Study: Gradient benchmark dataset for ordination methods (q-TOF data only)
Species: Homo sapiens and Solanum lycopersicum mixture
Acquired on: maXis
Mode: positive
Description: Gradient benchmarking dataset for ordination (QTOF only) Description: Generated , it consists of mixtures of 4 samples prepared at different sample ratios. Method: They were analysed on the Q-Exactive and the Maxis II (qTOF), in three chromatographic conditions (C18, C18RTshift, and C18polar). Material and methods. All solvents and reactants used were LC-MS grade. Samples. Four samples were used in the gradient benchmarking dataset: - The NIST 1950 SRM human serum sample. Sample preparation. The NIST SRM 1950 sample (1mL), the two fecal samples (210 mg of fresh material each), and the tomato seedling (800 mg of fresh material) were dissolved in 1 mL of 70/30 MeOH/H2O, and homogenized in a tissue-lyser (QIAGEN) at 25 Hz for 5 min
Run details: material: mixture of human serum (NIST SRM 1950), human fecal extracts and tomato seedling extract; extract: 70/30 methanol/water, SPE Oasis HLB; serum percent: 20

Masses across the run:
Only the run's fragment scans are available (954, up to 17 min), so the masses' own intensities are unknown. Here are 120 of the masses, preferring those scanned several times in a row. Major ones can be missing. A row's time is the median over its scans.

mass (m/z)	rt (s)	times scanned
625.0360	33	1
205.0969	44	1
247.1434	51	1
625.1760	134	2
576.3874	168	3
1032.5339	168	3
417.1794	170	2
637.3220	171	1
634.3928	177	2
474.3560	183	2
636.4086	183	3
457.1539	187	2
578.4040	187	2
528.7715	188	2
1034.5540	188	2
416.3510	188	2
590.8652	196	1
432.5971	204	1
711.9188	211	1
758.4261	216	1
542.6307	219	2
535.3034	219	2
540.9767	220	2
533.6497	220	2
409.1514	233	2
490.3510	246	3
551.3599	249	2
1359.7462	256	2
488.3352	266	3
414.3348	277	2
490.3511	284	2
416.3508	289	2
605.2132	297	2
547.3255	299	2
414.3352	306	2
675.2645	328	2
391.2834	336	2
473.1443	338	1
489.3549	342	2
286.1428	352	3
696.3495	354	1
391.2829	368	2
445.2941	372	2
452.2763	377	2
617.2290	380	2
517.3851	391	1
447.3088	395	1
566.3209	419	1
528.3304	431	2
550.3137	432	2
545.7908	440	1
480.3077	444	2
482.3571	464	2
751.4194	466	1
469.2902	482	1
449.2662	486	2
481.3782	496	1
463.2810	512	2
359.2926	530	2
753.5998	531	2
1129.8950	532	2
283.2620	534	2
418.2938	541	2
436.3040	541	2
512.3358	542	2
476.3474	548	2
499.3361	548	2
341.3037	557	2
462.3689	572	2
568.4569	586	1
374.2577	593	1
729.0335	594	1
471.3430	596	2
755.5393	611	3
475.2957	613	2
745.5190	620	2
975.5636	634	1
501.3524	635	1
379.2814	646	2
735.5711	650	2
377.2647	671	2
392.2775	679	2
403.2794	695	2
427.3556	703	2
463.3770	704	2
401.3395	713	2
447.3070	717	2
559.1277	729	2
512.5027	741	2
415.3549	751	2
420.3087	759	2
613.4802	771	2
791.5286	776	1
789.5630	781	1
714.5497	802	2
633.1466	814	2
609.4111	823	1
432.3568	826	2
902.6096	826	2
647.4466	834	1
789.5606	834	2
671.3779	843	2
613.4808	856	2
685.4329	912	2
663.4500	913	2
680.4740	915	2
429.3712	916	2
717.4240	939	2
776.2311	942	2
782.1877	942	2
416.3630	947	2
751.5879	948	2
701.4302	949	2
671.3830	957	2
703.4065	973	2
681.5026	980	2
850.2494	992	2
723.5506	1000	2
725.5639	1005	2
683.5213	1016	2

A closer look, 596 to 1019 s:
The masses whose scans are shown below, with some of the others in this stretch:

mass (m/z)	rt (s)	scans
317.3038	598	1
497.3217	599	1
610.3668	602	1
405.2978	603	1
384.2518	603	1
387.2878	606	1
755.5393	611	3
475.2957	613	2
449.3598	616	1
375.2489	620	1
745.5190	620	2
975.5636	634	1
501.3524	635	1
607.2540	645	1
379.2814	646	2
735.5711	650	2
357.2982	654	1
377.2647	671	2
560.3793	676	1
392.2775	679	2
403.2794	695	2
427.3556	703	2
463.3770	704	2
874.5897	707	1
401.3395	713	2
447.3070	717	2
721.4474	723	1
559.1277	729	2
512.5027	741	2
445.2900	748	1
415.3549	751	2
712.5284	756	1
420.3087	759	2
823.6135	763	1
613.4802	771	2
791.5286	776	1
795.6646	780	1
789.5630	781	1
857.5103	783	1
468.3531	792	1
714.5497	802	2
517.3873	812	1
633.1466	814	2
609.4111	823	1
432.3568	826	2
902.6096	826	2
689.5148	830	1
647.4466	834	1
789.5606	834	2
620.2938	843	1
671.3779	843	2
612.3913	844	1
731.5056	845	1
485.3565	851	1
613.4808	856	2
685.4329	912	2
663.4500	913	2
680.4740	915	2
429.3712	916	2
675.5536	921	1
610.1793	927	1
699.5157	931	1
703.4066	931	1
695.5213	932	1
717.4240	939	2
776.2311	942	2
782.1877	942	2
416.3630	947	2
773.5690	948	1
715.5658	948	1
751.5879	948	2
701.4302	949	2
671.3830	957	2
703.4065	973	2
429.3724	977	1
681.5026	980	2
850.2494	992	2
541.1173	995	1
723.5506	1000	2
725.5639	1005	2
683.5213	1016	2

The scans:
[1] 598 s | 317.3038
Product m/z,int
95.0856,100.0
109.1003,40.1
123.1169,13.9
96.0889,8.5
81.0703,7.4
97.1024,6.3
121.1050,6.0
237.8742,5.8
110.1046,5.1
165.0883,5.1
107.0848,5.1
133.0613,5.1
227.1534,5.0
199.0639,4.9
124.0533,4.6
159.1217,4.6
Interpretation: Tentative composition C19H41O3+. Another ion of the same compound would help confirm this. Confidence 0.89.

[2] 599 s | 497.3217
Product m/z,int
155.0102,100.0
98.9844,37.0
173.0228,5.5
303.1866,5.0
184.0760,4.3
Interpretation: Tentatively the lipid LPG O-18:1 (C24H49O8P, [M+H]+). Confidence 0.58.

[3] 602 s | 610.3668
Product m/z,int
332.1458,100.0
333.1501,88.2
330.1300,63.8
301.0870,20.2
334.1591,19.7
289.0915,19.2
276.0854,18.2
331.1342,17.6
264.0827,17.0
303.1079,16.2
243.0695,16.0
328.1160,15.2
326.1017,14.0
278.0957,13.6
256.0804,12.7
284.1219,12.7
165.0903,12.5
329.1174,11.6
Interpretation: Formula candidates: C29H57NO10P+ 0.11. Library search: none.

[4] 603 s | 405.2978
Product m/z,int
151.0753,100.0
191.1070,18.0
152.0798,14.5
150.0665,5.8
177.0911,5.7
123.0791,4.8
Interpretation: Assigned ions: 191.1070 C12H15O2+, 177.0911 C11H13O2+, 151.0753 C9H11O2+. Likely 11'-Carboxy-gamma-chromanol, Cc1c(O)cc2c(c1C)OC(C)(CCCC(C)CCCC(C)CCC(=O)O)CC2 or a close isomer (C25H40O4, [M+H]+). Confidence 0.70.

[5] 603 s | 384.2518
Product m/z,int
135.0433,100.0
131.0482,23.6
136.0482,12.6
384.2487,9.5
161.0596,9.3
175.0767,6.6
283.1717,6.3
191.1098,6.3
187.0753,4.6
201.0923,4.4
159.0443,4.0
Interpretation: Ion formula C24H34NO3+; adduct and structure open. This scan alone may not settle the call. Confidence 0.96.

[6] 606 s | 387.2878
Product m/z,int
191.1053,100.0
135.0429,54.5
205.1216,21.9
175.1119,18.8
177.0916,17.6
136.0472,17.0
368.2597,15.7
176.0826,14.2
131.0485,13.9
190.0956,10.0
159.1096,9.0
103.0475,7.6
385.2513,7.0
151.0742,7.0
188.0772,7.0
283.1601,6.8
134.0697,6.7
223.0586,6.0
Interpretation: Tentative composition C25H39O3+. Another ion of the same compound would help confirm this. Confidence 0.90.

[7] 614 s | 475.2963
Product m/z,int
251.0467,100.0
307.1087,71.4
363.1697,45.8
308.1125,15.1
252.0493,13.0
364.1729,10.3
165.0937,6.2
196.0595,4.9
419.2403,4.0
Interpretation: Assigned ions: 363.1697 C20H28O4P+, 307.1087 C16H20O4P+, 251.0467 C12H12O4P+. Ion C28H44O4P+, likely [M+H]+ of C28H43O4P; structure open. Confidence 0.88.

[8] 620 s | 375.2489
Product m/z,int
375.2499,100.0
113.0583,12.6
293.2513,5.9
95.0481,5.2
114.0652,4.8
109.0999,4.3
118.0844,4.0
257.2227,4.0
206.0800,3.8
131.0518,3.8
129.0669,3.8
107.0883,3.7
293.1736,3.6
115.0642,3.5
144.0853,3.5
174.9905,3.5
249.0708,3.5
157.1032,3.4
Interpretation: Tentative composition C21H36NaO4+. This scan alone may not settle the call.

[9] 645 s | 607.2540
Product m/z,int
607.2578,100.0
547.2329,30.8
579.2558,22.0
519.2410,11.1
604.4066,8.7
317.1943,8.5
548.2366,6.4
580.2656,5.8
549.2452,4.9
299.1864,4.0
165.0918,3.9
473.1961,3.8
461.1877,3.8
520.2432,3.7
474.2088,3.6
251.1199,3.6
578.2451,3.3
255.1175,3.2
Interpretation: Mass differences fit C2H4O2 to 547.2329. Tentative composition C35H35N4O6+.

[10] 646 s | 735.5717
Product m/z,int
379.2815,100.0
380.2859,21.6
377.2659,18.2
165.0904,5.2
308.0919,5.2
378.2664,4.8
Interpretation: Ion formula C42H80NaO8+; adduct and structure open. Confidence 0.91.

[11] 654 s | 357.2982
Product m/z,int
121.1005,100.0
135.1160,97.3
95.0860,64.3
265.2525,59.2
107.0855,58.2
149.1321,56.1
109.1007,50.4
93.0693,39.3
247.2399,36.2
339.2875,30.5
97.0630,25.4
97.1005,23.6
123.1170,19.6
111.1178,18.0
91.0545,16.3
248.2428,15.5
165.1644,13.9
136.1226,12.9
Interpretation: C21H40O4, [M+H]+: MG 18:1 or an isomer (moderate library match).

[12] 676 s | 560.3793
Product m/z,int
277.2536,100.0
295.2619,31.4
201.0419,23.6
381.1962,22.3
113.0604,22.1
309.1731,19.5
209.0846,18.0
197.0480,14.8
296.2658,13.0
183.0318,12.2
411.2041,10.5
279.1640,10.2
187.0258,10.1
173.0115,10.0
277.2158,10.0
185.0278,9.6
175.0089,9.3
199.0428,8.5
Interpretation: Low-mass fragments fit 113.0604 C6H9O2+. No formula scored well. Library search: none.

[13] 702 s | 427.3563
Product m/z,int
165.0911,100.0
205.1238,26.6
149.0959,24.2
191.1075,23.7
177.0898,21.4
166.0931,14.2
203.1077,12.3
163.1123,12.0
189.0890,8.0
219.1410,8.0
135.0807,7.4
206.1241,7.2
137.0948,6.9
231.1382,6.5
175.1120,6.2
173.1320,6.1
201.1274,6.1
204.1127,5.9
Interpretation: Ion formula C29H47O2+; adduct and structure open. Confidence 0.94. Class: Prenol lipids.
Structure candidates for C29H46O2 [M+H]+, most likely first: CC(C)=CCCC(C)=CCCC(C)CCCC1(C)CCc2c(C)c(O)c(C)c(C)c2O1: 45%; not listed: 55%

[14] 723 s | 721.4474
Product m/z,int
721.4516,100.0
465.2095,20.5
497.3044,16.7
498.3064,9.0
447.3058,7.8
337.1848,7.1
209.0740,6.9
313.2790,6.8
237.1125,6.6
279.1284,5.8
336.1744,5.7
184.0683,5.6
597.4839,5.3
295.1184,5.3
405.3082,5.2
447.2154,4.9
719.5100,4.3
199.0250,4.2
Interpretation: No formula scored well. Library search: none.

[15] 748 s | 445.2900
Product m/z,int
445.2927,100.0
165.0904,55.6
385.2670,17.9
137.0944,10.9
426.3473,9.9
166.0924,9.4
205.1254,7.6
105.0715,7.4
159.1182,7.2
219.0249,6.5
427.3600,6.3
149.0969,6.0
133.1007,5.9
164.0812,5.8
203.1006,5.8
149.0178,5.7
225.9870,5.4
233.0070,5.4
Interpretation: Tentative composition C25H42NaO5+. This scan alone may not settle the call. Confidence 0.70.

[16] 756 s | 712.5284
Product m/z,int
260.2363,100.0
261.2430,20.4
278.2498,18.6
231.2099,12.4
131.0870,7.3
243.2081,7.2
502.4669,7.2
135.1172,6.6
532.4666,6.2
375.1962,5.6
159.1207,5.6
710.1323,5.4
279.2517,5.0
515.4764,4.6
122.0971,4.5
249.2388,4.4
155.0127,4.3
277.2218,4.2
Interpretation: Tentatively the lipid HexCer 34:3;O3 (C40H73NO9, [M+H]+). This scan alone may not settle the call. Confidence 0.85.

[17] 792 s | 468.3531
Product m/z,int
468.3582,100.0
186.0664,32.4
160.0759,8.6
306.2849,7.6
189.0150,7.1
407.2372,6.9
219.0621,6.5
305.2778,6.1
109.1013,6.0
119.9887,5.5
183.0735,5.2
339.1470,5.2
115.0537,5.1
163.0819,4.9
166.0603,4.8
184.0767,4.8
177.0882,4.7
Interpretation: Low-mass fragments fit 115.0537 C9H7+, 109.1013 C8H13+. No formula scored well. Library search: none.

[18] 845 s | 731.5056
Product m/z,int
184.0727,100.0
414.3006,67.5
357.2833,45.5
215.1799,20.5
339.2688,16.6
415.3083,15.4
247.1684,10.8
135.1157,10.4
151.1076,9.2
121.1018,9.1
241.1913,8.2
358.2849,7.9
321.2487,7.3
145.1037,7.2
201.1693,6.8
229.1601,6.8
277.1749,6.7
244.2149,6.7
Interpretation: Low-mass fragments fit 151.1076 C5H15N2O3+, 121.1018 C9H13+. No formula scored well. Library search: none.

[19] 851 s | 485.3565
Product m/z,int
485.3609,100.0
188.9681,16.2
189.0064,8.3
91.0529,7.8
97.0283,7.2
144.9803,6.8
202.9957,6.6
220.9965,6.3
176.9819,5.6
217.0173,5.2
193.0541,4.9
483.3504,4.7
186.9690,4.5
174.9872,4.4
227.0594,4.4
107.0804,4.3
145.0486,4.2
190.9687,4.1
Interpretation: Tentative composition C29H50NaO4+. Another ion of the same compound would help confirm this.

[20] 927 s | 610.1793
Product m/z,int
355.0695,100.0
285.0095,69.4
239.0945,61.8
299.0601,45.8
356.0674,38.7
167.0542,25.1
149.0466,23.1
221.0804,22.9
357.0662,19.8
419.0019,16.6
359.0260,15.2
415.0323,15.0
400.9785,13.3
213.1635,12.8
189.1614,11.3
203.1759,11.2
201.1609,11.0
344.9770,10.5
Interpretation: Likely siloxane background ion. This scan alone may not settle the call. Confidence 0.92.

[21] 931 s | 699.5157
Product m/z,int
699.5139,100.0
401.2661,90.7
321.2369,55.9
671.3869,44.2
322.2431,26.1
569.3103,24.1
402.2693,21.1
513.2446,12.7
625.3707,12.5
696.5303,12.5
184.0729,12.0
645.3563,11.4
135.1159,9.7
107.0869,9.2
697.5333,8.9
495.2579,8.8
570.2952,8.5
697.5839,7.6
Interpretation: Tentative composition C41H72NaO7+. This scan alone may not settle the call.

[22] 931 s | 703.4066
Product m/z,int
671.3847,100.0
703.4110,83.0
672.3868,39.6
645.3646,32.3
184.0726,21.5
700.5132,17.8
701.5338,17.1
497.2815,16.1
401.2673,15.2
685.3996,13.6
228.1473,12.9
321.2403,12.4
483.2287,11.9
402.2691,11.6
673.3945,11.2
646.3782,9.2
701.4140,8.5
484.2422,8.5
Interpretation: Mass differences fit H2O to 685.3996, CH4O to 671.3847. Formula candidates: C41H61NaO6P+ 0.11. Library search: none.

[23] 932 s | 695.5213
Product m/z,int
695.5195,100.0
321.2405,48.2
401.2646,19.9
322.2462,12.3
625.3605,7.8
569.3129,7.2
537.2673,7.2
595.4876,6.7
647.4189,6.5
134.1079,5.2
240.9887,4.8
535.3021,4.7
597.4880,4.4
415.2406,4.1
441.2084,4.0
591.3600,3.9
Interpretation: Tentative composition C42H72NaO6+. Another ion of the same compound would help confirm this. Confidence 0.89.

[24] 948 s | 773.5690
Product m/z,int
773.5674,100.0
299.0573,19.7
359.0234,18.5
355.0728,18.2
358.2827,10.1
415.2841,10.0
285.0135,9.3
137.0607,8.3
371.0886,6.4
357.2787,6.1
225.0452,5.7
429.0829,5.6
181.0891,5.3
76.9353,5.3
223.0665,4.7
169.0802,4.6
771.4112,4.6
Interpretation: Tentative composition C48H78NaO6+. Another ion of the same compound would help confirm this.

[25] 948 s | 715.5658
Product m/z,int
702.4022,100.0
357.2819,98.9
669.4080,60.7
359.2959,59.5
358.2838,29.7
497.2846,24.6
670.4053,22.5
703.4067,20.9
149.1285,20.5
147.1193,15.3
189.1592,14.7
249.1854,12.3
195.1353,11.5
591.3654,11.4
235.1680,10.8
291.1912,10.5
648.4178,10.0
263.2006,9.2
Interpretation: No formula scored well. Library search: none.

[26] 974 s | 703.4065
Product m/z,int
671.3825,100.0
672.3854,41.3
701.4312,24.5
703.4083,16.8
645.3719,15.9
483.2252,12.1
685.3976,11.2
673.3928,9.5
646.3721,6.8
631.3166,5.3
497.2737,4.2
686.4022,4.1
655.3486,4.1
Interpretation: Mass differences fit H2O to 685.3976, CH4O to 671.3825. No formula scored well. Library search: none.

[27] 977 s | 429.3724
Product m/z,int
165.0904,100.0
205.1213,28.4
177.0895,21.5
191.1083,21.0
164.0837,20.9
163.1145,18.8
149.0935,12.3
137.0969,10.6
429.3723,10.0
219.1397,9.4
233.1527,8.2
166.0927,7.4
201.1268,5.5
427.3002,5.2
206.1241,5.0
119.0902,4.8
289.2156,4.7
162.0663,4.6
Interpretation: Ion formula C29H49O2+; adduct and structure open. This scan alone may not settle the call. Confidence 0.94.

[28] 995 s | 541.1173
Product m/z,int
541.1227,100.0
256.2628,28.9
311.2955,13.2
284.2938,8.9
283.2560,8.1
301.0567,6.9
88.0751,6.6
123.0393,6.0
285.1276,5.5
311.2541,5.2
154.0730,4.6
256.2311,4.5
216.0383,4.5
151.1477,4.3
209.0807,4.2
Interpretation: Low-mass fragments fit 151.1477 C11H19+, 88.0751 C4H10NO+. No formula scored well. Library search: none.

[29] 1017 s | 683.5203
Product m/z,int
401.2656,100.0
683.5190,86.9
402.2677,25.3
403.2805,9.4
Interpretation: Ion C41H72NaO6+, likely [M+Na]+ of C41H72O6; structure open. This scan alone may not settle the call. Confidence 0.76.

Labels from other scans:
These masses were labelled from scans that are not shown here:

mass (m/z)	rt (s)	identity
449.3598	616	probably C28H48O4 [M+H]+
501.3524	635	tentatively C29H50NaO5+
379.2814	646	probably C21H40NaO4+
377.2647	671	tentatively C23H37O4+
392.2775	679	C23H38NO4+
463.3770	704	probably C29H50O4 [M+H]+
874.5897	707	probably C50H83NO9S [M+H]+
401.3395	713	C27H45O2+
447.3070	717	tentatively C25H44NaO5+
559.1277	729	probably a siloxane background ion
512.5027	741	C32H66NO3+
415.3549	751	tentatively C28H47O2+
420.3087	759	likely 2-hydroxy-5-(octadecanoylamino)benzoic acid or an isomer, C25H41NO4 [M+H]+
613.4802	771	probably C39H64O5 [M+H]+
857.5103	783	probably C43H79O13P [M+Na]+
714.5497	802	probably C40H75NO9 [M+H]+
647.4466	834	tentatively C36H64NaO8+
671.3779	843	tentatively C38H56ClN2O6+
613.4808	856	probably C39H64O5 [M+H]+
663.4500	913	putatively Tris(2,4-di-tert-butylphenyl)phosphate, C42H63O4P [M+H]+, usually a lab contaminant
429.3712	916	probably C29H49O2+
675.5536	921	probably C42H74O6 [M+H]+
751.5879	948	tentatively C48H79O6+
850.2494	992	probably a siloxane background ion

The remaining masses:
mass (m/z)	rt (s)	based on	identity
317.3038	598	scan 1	tentatively C19H41O3+
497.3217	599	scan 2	tentatively LPG O-18:1, C24H49O8P [M+H]+
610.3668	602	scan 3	unknown
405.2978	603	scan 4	likely 11'-Carboxy-gamma-chromanol or an isomer, C25H40O4 [M+H]+
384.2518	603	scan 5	probably C24H34NO3+
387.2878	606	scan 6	tentatively C25H39O3+
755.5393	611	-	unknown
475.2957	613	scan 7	probably C28H43O4P [M+H]+
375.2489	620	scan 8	tentatively C21H36NaO4+
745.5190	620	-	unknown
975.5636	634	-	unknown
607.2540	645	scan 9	tentatively C35H35N4O6+
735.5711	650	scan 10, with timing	probably [2M+Na]+ of the molecule that gives 357.2982 (tentatively MG 18:1 or an isomer)
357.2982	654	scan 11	tentatively MG 18:1 or an isomer, C21H40O4 [M+H]+
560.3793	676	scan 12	unknown
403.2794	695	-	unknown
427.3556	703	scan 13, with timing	probably [M+H-2H2O]+ of the molecule that gives 463.3770 (C29H50O4)
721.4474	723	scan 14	unknown
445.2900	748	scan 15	tentatively C25H42NaO5+
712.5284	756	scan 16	tentatively HexCer 34:3;O3, C40H73NO9 [M+H]+
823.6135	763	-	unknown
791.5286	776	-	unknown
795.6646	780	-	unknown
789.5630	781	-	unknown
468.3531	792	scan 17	unknown
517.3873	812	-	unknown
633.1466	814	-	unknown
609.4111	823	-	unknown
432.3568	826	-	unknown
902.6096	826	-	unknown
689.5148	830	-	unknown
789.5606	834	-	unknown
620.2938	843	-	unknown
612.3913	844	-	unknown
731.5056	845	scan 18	unknown
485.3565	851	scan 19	tentatively C29H50NaO4+
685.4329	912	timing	probably [M+Na]+ of the molecule that gives 663.4500 (putatively Tris(2,4-di-tert-butylphenyl)phosphate), usually a lab contaminant
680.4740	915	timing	probably [M+NH4]+ of the molecule that gives 663.4500 (putatively Tris(2,4-di-tert-butylphenyl)phosphate), usually a lab contaminant
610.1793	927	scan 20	probably a siloxane background ion
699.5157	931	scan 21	tentatively C41H72NaO7+
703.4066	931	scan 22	unknown
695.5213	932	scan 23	tentatively C42H72NaO6+
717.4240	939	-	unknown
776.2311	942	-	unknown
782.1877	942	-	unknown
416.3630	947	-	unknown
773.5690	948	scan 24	tentatively C48H78NaO6+
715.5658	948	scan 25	unknown
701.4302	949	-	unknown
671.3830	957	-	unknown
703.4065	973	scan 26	unknown
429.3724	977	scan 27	probably C29H49O2+
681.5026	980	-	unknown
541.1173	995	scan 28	unknown
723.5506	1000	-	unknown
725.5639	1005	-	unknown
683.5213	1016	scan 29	probably C41H72O6 [M+Na]+

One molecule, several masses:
- At 654 s, 2 masses probably come from one molecule, tentatively MG 18:1 or an isomer (C21H40O4): 357.2982 [M+H]+ and 735.5711 [2M+Na]+.
- At 704 s, 2 masses probably come from one molecule, C29H50O4: 463.3770 [M+H]+ and 427.3556 [M+H-2H2O]+.
- At 913 s, 3 masses probably come from one molecule, putatively Tris(2,4-di-tert-butylphenyl)phosphate (C42H63O4P), usually a lab contaminant: 663.4500 [M+H]+, 685.4329 [M+Na]+ and 680.4740 [M+NH4]+.